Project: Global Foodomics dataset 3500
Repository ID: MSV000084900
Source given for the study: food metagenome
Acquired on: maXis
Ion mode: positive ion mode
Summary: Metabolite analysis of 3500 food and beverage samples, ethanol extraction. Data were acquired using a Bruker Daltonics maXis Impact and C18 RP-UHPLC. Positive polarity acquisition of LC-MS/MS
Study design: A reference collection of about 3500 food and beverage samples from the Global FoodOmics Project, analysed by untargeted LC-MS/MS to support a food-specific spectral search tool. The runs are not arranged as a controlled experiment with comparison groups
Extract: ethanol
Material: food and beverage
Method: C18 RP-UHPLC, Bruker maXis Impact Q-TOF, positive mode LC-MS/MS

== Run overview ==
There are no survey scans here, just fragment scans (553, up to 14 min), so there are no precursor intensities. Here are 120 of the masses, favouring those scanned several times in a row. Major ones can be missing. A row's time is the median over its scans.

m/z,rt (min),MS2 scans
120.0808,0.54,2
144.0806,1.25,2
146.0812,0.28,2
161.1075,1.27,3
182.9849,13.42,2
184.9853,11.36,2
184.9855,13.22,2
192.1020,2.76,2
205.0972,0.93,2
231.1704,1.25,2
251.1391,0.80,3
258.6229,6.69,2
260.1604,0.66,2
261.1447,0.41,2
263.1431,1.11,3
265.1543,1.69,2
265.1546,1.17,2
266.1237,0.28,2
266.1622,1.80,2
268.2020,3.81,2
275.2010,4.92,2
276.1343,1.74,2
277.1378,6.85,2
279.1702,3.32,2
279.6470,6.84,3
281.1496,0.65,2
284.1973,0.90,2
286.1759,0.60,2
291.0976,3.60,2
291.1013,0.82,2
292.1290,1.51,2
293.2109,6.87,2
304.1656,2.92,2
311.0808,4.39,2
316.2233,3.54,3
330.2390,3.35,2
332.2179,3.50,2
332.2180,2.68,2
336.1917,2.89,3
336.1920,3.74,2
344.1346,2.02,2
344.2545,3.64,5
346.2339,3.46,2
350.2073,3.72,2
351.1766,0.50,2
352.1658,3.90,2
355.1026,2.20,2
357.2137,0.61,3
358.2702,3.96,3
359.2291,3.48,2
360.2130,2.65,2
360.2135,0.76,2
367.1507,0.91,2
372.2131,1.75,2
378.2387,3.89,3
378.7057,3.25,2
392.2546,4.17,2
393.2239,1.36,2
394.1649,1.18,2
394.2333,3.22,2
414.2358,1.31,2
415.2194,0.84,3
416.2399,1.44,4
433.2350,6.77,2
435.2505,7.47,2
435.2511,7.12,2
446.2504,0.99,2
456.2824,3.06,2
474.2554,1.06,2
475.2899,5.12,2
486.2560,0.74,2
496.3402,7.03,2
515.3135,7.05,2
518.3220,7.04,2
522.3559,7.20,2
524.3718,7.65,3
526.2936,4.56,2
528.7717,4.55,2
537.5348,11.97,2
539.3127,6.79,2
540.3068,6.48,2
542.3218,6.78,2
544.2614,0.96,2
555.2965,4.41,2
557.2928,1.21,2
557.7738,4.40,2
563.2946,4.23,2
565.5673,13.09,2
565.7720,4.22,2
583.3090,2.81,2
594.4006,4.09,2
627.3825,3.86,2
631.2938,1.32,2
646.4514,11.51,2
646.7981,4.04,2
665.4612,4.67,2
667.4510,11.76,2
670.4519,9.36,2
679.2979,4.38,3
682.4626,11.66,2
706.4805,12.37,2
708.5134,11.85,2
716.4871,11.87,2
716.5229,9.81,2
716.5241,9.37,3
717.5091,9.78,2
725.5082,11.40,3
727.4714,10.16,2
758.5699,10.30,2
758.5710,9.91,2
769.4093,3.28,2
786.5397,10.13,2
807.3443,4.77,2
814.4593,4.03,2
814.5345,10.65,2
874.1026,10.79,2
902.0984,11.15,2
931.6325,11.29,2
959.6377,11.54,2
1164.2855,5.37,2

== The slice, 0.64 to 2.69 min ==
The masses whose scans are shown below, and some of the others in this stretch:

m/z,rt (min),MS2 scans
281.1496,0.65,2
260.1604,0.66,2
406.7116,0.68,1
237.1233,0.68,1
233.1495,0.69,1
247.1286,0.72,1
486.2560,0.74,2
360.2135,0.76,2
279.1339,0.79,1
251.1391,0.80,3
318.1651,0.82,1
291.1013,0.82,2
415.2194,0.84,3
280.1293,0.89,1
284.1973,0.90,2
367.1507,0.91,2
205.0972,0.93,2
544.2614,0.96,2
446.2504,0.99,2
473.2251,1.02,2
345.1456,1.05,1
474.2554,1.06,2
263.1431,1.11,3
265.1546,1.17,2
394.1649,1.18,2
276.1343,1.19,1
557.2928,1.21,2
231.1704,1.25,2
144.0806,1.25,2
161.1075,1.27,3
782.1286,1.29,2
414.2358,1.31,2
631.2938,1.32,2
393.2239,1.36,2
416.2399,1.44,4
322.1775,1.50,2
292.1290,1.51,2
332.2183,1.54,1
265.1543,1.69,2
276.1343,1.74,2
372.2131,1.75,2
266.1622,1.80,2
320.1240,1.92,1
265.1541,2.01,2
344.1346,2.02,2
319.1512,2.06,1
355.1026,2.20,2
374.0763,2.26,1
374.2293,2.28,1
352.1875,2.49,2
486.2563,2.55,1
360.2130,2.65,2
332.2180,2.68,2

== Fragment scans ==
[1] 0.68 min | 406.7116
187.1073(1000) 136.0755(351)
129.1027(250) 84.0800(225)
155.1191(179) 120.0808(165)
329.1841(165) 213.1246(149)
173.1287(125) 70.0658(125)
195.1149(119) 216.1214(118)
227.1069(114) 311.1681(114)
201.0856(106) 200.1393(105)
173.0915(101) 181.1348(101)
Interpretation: Small ions: 173.1287 C8H17N2O2+, 173.0915 C7H13N2O3+, 136.0755 C8H10NO+, 129.1027 C6H13N2O+, 120.0808 C8H10N+.

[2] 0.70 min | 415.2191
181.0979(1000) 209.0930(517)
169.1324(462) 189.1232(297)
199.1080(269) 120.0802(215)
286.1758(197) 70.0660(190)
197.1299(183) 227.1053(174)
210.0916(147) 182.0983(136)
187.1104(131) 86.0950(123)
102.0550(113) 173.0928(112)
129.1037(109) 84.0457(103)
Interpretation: Best ion formula, uncertain: C18H31N4O7+.
Assigned peaks: 70.0660 C4H8N+; 102.0550 C4H8NO2+; 120.0802 C8H10N+; 169.1324 C9H17N2O+; 173.0928 C7H13N2O3+; 181.0979 C9H13N2O2+; 187.1104 C11H13N3+•; 189.1232 C8H17N2O3+; 199.1080 C9H15N2O3+; 210.0916 C14H12NO+; 227.1053 C13H13N3O+•; 286.1758 C13H24N3O4+ (loss of C5H7NO3)

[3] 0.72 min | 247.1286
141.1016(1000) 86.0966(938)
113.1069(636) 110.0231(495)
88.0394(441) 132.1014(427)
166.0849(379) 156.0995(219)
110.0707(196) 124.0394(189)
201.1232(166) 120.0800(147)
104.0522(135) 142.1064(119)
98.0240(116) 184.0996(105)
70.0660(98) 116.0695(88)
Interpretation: [M+H]+ of C10H18N2O5. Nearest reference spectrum aspartylleucine, CC(C)CC(NC(=O)C(N)CC(=O)O)C(=O)O; the fit is partial, so an isomer is as likely.
Assigned peaks: 70.0660 C4H8N+ (loss of C6H11NO5); 86.0966 C5H12N+ (loss of C5H7NO5); 88.0394 C3H6NO2+ (loss of C7H13NO3); 98.0240 C4H4NO2+ (loss of C6H15NO3); 110.0231 C5H4NO2+; 113.1069 C6H13N2+ (loss of C4H6O5); 120.0800 C8H10N+; 124.0394 C6H6NO2+; 132.1014 C6H14NO2+ (loss of C4H5NO3); 141.1016 C7H13N2O+ (loss of C3H6O4); 201.1232 C9H17N2O3+ (loss of CH2O2)

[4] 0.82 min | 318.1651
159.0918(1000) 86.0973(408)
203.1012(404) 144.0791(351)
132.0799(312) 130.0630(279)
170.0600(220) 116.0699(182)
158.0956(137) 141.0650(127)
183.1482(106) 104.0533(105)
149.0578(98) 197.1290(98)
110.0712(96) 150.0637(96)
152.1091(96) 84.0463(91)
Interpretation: Likely formula C13H23N3O6 ([M+H]+, ion C13H24N3O6+). A better scan would help confirm this.
Assigned peaks: 86.0973 C5H12N+; 110.0712 C5H8N3+; 116.0699 C5H10NO2+; 132.0799 C9H10N+; 141.0650 C6H9N2O2+ (loss of C7H15NO4); 158.0956 C11H12N+; 159.0918 C10H11N2+; 170.0600 C11H8NO+; 183.1482 C10H19N2O+ (loss of C3H5NO5); 197.1290 C10H17N2O2+ (loss of C3H7NO4)

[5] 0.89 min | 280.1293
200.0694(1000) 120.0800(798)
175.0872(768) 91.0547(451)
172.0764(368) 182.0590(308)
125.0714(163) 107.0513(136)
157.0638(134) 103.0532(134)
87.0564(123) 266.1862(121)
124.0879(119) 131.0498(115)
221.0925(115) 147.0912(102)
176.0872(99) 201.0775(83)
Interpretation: [M+H]+ of C13H17N3O4; probably asparaginyl-phenylalanine, NC(=O)CC(N)C(=O)NC(Cc1ccccc1)C(=O)O or a near isomer.
Assigned peaks: 91.0547 C7H7+ (loss of C6H11N3O4); 103.0532 C8H7+ (loss of C5H11N3O4); 120.0800 C8H10N+ (loss of C5H8N2O4); 125.0714 C6H9N2O+ (loss of C7H9NO3); 131.0498 C9H7O+ (loss of C4H11N3O3); 147.0912 C9H11N2+ (loss of C4H7NO4); 157.0638 C11H9O+ (loss of C2H9N3O3); 172.0764 C11H10NO+ (loss of C2H8N2O3); 175.0872 C10H11N2O+ (loss of C3H7NO3); 182.0590 C12H8NO+; 221.0925 C11H13N2O3+ (loss of C2H5NO)

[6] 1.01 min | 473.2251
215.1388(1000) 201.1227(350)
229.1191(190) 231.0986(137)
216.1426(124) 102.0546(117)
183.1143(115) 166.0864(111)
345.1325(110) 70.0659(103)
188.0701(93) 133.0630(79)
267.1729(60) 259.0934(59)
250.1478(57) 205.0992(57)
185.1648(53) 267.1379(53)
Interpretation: Small ions: 166.0864 C9H12NO2+, 102.0546 C4H8NO2+.

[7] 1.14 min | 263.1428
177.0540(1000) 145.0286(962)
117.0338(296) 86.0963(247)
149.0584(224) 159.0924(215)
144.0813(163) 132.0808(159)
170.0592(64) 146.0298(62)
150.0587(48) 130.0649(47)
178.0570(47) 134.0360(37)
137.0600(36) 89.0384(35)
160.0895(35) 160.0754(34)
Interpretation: Ion formula C11H23N2O3S+; adduct and structure open. A better scan would help confirm this. Much of the strong signal is not assigned to this ion.

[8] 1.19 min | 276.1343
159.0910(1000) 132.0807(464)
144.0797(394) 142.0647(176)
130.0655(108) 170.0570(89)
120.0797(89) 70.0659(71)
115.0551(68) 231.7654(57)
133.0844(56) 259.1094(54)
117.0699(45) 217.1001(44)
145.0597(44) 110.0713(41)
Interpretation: [M+H]+ of C14H17N3O3; a weak lead is tryptophylalanine, CC(NC(=O)C(N)Cc1c[nH]c2ccccc12)C(=O)O or something close to it.
Assigned peaks: 70.0659 C4H8N+; 110.0713 C5H8N3+ (loss of C9H10O3); 115.0551 C9H7+ (loss of C5H11N3O3); 117.0699 C9H9+ (loss of C5H9N3O3); 130.0655 C9H8N+ (loss of C5H10N2O3); 132.0807 C9H10N+ (loss of C5H8N2O3); 142.0647 C10H8N+ (loss of C4H10N2O3); 144.0797 C10H10N+ (loss of C4H8N2O3); 159.0910 C10H11N2+ (loss of C4H7NO3)

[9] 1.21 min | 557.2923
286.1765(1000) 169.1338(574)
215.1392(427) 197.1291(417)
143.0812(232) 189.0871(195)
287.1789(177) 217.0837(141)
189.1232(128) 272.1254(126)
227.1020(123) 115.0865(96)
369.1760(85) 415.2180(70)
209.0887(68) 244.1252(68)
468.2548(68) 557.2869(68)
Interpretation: Small ions: 169.1338 C9H17N2O+, 143.0812 C6H11N2O2+, 115.0865 C5H11N2O+.

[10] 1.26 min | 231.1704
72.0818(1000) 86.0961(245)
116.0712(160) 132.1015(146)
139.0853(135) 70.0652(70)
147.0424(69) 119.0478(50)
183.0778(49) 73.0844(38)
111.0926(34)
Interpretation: Ion formula C11H23N2O3+; adduct and structure open. A better scan would help confirm this.

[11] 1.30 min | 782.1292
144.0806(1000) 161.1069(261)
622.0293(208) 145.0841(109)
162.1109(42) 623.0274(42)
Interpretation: Small ions: 161.1069 C10H13N2+, 144.0806 C10H10N+.

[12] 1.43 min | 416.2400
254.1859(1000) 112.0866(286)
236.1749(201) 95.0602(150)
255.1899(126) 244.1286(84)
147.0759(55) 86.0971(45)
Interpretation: Likely formula C19H33N3O7 ([M+H]+, ion C19H34N3O7+).
Assigned peaks: 86.0971 C5H12N+; 95.0602 C5H7N2+; 112.0866 C5H10N3+; 147.0759 C5H11N2O3+; 236.1749 C13H22N3O+ (loss of C6H12O6); 244.1286 C10H18N3O4+ (loss of C9H16O3); 254.1859 C13H24N3O2+ (loss of C6H10O5)

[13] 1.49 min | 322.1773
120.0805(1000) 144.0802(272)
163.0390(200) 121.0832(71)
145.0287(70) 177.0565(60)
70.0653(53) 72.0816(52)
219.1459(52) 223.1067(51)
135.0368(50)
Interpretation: Best ion formula, uncertain: C16H24N3O4+.
Ranked candidates for C16H23N3O4 [M+H]+: Val-Phe-Gly, CC(C)C(N)C(=O)NC(Cc1ccccc1)C(=O)NCC(=O)O, p=29%; not listed, p=71%
Assigned peaks: 70.0653 C4H8N+; 72.0816 C4H10N+; 120.0805 C8H10N+; 144.0802 C10H10N+ (loss of C6H14N2O4); 145.0287 C9H5O2+ (loss of C7H19N3O2); 163.0390 C9H7O3+ (loss of C7H17N3O); 223.1067 C11H15N2O3+ (loss of C5H9NO)

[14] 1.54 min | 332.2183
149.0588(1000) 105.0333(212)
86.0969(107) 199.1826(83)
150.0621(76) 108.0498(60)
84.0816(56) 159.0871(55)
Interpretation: Best ion formula, uncertain: C15H30N3O5+. This ion alone may not settle the call.
Assigned peaks: 84.0816 C5H10N+; 86.0969 C5H12N+; 105.0333 C7H5O+; 149.0588 C9H9O2+

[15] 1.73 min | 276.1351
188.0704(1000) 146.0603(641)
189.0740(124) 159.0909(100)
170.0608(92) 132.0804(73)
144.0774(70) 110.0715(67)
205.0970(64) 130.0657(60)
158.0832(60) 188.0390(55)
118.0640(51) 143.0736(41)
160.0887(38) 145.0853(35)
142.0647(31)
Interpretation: [M+H]+ of C14H17N3O3; probably Alanyl-tryptophan, CC(N)C(=O)NC(Cc1c[nH]c2ccccc12)C(=O)O or a near isomer. Likely class: Carboxylic acids and derivatives.
Assigned peaks: 110.0715 C5H8N3+ (loss of C9H10O3); 130.0657 C9H8N+ (loss of C5H10N2O3); 132.0804 C9H10N+ (loss of C5H8N2O3); 144.0774 C5H10N3O2+ (loss of C9H8O); 146.0603 C9H8NO+ (loss of C5H10N2O2); 159.0909 C10H11N2+ (loss of C4H7NO3); 170.0608 C11H8NO+ (loss of C3H10N2O2); 188.0704 C11H10NO2+ (loss of C3H8N2O); 205.0970 C11H13N2O2+ (loss of C3H5NO)

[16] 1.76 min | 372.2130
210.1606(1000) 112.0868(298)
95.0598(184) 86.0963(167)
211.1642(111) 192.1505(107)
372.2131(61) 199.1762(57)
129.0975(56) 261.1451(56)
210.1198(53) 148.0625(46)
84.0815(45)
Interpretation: Likely formula C17H29N3O6 ([M+H]+, ion C17H30N3O6+).
Ranked candidates for C17H29N3O6 [M+H]+: CCCCCC(=O)NCCc1cncn1C1OC(CO)C(O)C(O)C1O (in silico), p=13%; not listed, p=87%
Assigned peaks: 84.0815 C5H10N+; 86.0963 C5H12N+; 95.0598 C5H7N2+; 112.0868 C5H10N3+; 192.1505 C13H20O+•; 210.1606 C11H20N3O+ (loss of C6H10O5); 261.1451 C11H21N2O5+ (loss of C6H9NO); 372.2131 C17H30N3O6+ (precursor)

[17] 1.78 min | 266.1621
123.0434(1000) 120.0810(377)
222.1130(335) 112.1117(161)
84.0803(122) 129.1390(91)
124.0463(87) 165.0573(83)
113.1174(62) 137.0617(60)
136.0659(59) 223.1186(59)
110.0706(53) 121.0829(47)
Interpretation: Small ions: 129.1390 C7H17N2+, 120.0810 C8H10N+, 112.1117 C7H14N+, 110.0706 C5H8N3+, 84.0803 C5H10N+.

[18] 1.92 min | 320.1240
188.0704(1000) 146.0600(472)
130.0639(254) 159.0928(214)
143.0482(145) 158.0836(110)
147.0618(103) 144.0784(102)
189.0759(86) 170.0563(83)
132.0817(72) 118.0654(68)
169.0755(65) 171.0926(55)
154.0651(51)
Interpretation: [M+H]+ of C15H17N3O5; a weak lead is aspartyltryptophan, NC(CC(=O)O)C(=O)NC(Cc1c[nH]c2ccccc12)C(=O)O or something close to it.
Assigned peaks: 118.0654 C8H8N+; 143.0482 C10H7O+ (loss of C5H11N3O4); 146.0600 C9H8NO+ (loss of C6H10N2O4); 154.0651 C11H8N+ (loss of C4H10N2O5); 158.0836 C10H10N2+•; 169.0755 C11H9N2+ (loss of C4H9NO5); 170.0563 C6H8N3O3+ (loss of C9H10O2); 188.0704 C11H10NO2+ (loss of C4H8N2O3)

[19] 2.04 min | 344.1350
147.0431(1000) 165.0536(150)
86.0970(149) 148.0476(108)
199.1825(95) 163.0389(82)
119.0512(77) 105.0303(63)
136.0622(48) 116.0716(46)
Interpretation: Small ions: 86.0970 C5H12N+.

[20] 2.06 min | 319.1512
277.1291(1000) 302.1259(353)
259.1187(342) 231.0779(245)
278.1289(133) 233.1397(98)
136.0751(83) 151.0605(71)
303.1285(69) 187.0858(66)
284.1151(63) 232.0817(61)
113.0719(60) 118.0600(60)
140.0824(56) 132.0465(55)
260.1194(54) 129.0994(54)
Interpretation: Best ion formula, uncertain: C14H19N6O3+.
Assigned peaks: 136.0751 C8H10NO+ (loss of C6H9N5O2); 140.0824 C6H10N3O+ (loss of C8H9N3O2); 151.0605 C6H7N4O+ (loss of C8H12N2O2); 187.0858 C11H11N2O+ (loss of C3H8N4O2); 233.1397 C12H17N4O+ (loss of C2H2N2O2); 259.1187 C13H15N4O2+ (loss of CH4N2O); 277.1291 C13H17N4O3+ (loss of CH2N2); 284.1151 C14H14N5O2+ (loss of H2O + NH3)

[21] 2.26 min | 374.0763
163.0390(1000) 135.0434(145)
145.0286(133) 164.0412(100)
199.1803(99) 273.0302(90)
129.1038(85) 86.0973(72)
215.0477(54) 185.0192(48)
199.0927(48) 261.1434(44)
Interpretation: Unknown.

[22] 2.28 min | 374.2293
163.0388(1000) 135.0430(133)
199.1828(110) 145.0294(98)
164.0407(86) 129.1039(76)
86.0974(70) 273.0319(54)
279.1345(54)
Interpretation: Likely formula C17H31N3O6 ([M+H]+, ion C17H32N3O6+). A better scan would help confirm this.
Ranked candidates for C17H31N3O6 [M+H]+: Ile-Ile-Glu, CCC(C)C(N)C(=O)NC(C(=O)NC(CCC(=O)O)C(=O)O)C(C)CC, p=12%; Leu-Leu-Glu, CC(C)CC(N)C(=O)NC(CC(C)C)C(=O)NC(CCC(=O)O)C(=O)O, p=7%; Ile-Leu-Glu, CCC(C)C(N)C(=O)NC(CC(C)C)C(=O)NC(CCC(=O)O)C(=O)O, p=5%; Leu-Ile-Glu, CCC(C)C(NC(=O)C(N)CC(C)C)C(=O)NC(CCC(=O)O)C(=O)O, p=4%; not listed, p=72%
Assigned peaks: 163.0388 C9H7O3+; 279.1345 C14H19N2O4+

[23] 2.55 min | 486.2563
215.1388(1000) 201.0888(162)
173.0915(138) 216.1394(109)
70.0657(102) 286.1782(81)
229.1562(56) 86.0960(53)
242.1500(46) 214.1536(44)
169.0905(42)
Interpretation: Best ion formula, uncertain: C21H36N5O8+. This spectrum alone may not be enough to confirm it.
Assigned peaks: 70.0657 C4H8N+; 86.0960 C5H12N+; 173.0915 C7H13N2O3+; 201.0888 C11H11N3O+•; 215.1388 C10H19N2O3+; 242.1500 C11H20N3O3+

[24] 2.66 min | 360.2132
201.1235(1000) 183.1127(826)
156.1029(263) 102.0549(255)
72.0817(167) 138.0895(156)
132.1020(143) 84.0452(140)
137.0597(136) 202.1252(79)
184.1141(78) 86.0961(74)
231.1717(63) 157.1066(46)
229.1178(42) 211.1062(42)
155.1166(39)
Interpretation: [M+H]+ of C16H29N3O6; a weak lead is Glu-Val-Leu, CC(C)CC(NC(=O)C(NC(=O)C(N)CCC(=O)O)C(C)C)C(=O)O or something close to it.
Ranked candidates for C16H29N3O6 [M+H]+: Glu-Val-Leu, CC(C)CC(NC(=O)C(NC(=O)C(N)CCC(=O)O)C(C)C)C(=O)O, p=32%; Glu-Val-Ile, CCC(C)C(NC(=O)C(NC(=O)C(N)CCC(=O)O)C(C)C)C(=O)O, p=11%; not listed, p=57%
Assigned peaks: 84.0452 C4H6NO+; 86.0961 C5H12N+; 102.0549 C4H8NO2+; 132.1020 C6H14NO2+; 137.0597 C8H9O2+; 183.1127 C9H15N2O2+ (loss of C7H15NO4); 201.1235 C9H17N2O3+ (loss of C7H13NO3); 229.1178 C10H17N2O4+ (loss of C6H13NO2)

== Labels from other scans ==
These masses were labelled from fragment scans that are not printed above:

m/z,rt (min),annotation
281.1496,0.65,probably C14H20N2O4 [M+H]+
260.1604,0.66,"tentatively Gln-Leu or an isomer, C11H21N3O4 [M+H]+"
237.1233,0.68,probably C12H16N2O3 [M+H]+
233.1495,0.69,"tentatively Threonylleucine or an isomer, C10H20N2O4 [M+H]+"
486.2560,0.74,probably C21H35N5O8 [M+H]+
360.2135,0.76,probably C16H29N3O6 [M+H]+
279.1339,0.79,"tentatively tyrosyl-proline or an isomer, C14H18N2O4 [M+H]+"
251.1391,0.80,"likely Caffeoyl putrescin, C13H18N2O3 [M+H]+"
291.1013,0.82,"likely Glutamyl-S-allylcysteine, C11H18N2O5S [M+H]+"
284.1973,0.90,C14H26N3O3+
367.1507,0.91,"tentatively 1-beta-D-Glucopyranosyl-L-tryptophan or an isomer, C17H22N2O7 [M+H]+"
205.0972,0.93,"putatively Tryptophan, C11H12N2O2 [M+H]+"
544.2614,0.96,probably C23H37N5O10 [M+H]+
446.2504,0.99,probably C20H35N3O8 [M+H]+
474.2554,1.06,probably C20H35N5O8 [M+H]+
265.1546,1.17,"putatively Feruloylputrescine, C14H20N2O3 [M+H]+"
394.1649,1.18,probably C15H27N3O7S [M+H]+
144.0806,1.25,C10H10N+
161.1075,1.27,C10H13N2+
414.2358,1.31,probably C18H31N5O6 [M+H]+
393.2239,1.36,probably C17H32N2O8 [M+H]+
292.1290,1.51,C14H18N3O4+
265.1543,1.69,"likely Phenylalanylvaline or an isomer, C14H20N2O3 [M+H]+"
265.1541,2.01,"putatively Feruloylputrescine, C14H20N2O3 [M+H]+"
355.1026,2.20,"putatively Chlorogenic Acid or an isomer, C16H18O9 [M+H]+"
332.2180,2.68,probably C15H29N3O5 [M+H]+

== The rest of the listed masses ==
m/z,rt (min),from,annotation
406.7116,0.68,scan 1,unknown
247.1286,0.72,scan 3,"tentatively aspartylleucine or an isomer, C10H18N2O5 [M+H]+"
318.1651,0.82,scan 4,probably C13H23N3O6 [M+H]+
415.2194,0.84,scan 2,tentatively C18H31N4O7+
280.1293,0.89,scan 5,"likely asparaginyl-phenylalanine or an isomer, C13H17N3O4 [M+H]+"
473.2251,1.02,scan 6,unknown
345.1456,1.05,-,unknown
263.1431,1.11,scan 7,probably C11H23N2O3S+ (the spectrum may be mixed)
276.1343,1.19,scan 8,"tentatively tryptophylalanine or an isomer, C14H17N3O3 [M+H]+"
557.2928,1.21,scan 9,unknown
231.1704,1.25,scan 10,probably C11H23N2O3+
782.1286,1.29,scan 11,unknown
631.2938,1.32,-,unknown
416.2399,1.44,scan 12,probably C19H33N3O7 [M+H]+
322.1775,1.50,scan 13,tentatively C16H24N3O4+
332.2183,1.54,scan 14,tentatively C15H30N3O5+
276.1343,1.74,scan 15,"likely Alanyl-tryptophan or an isomer, C14H17N3O3 [M+H]+"
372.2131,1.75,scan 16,probably C17H29N3O6 [M+H]+
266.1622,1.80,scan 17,unknown
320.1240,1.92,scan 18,"tentatively aspartyltryptophan or an isomer, C15H17N3O5 [M+H]+"
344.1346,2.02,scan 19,unknown
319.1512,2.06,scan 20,tentatively C14H19N6O3+
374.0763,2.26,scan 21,unknown
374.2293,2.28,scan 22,probably C17H31N3O6 [M+H]+
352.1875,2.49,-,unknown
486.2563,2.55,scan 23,tentatively C21H36N5O8+
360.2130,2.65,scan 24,"tentatively Glu-Val-Leu or an isomer, C16H29N3O6 [M+H]+"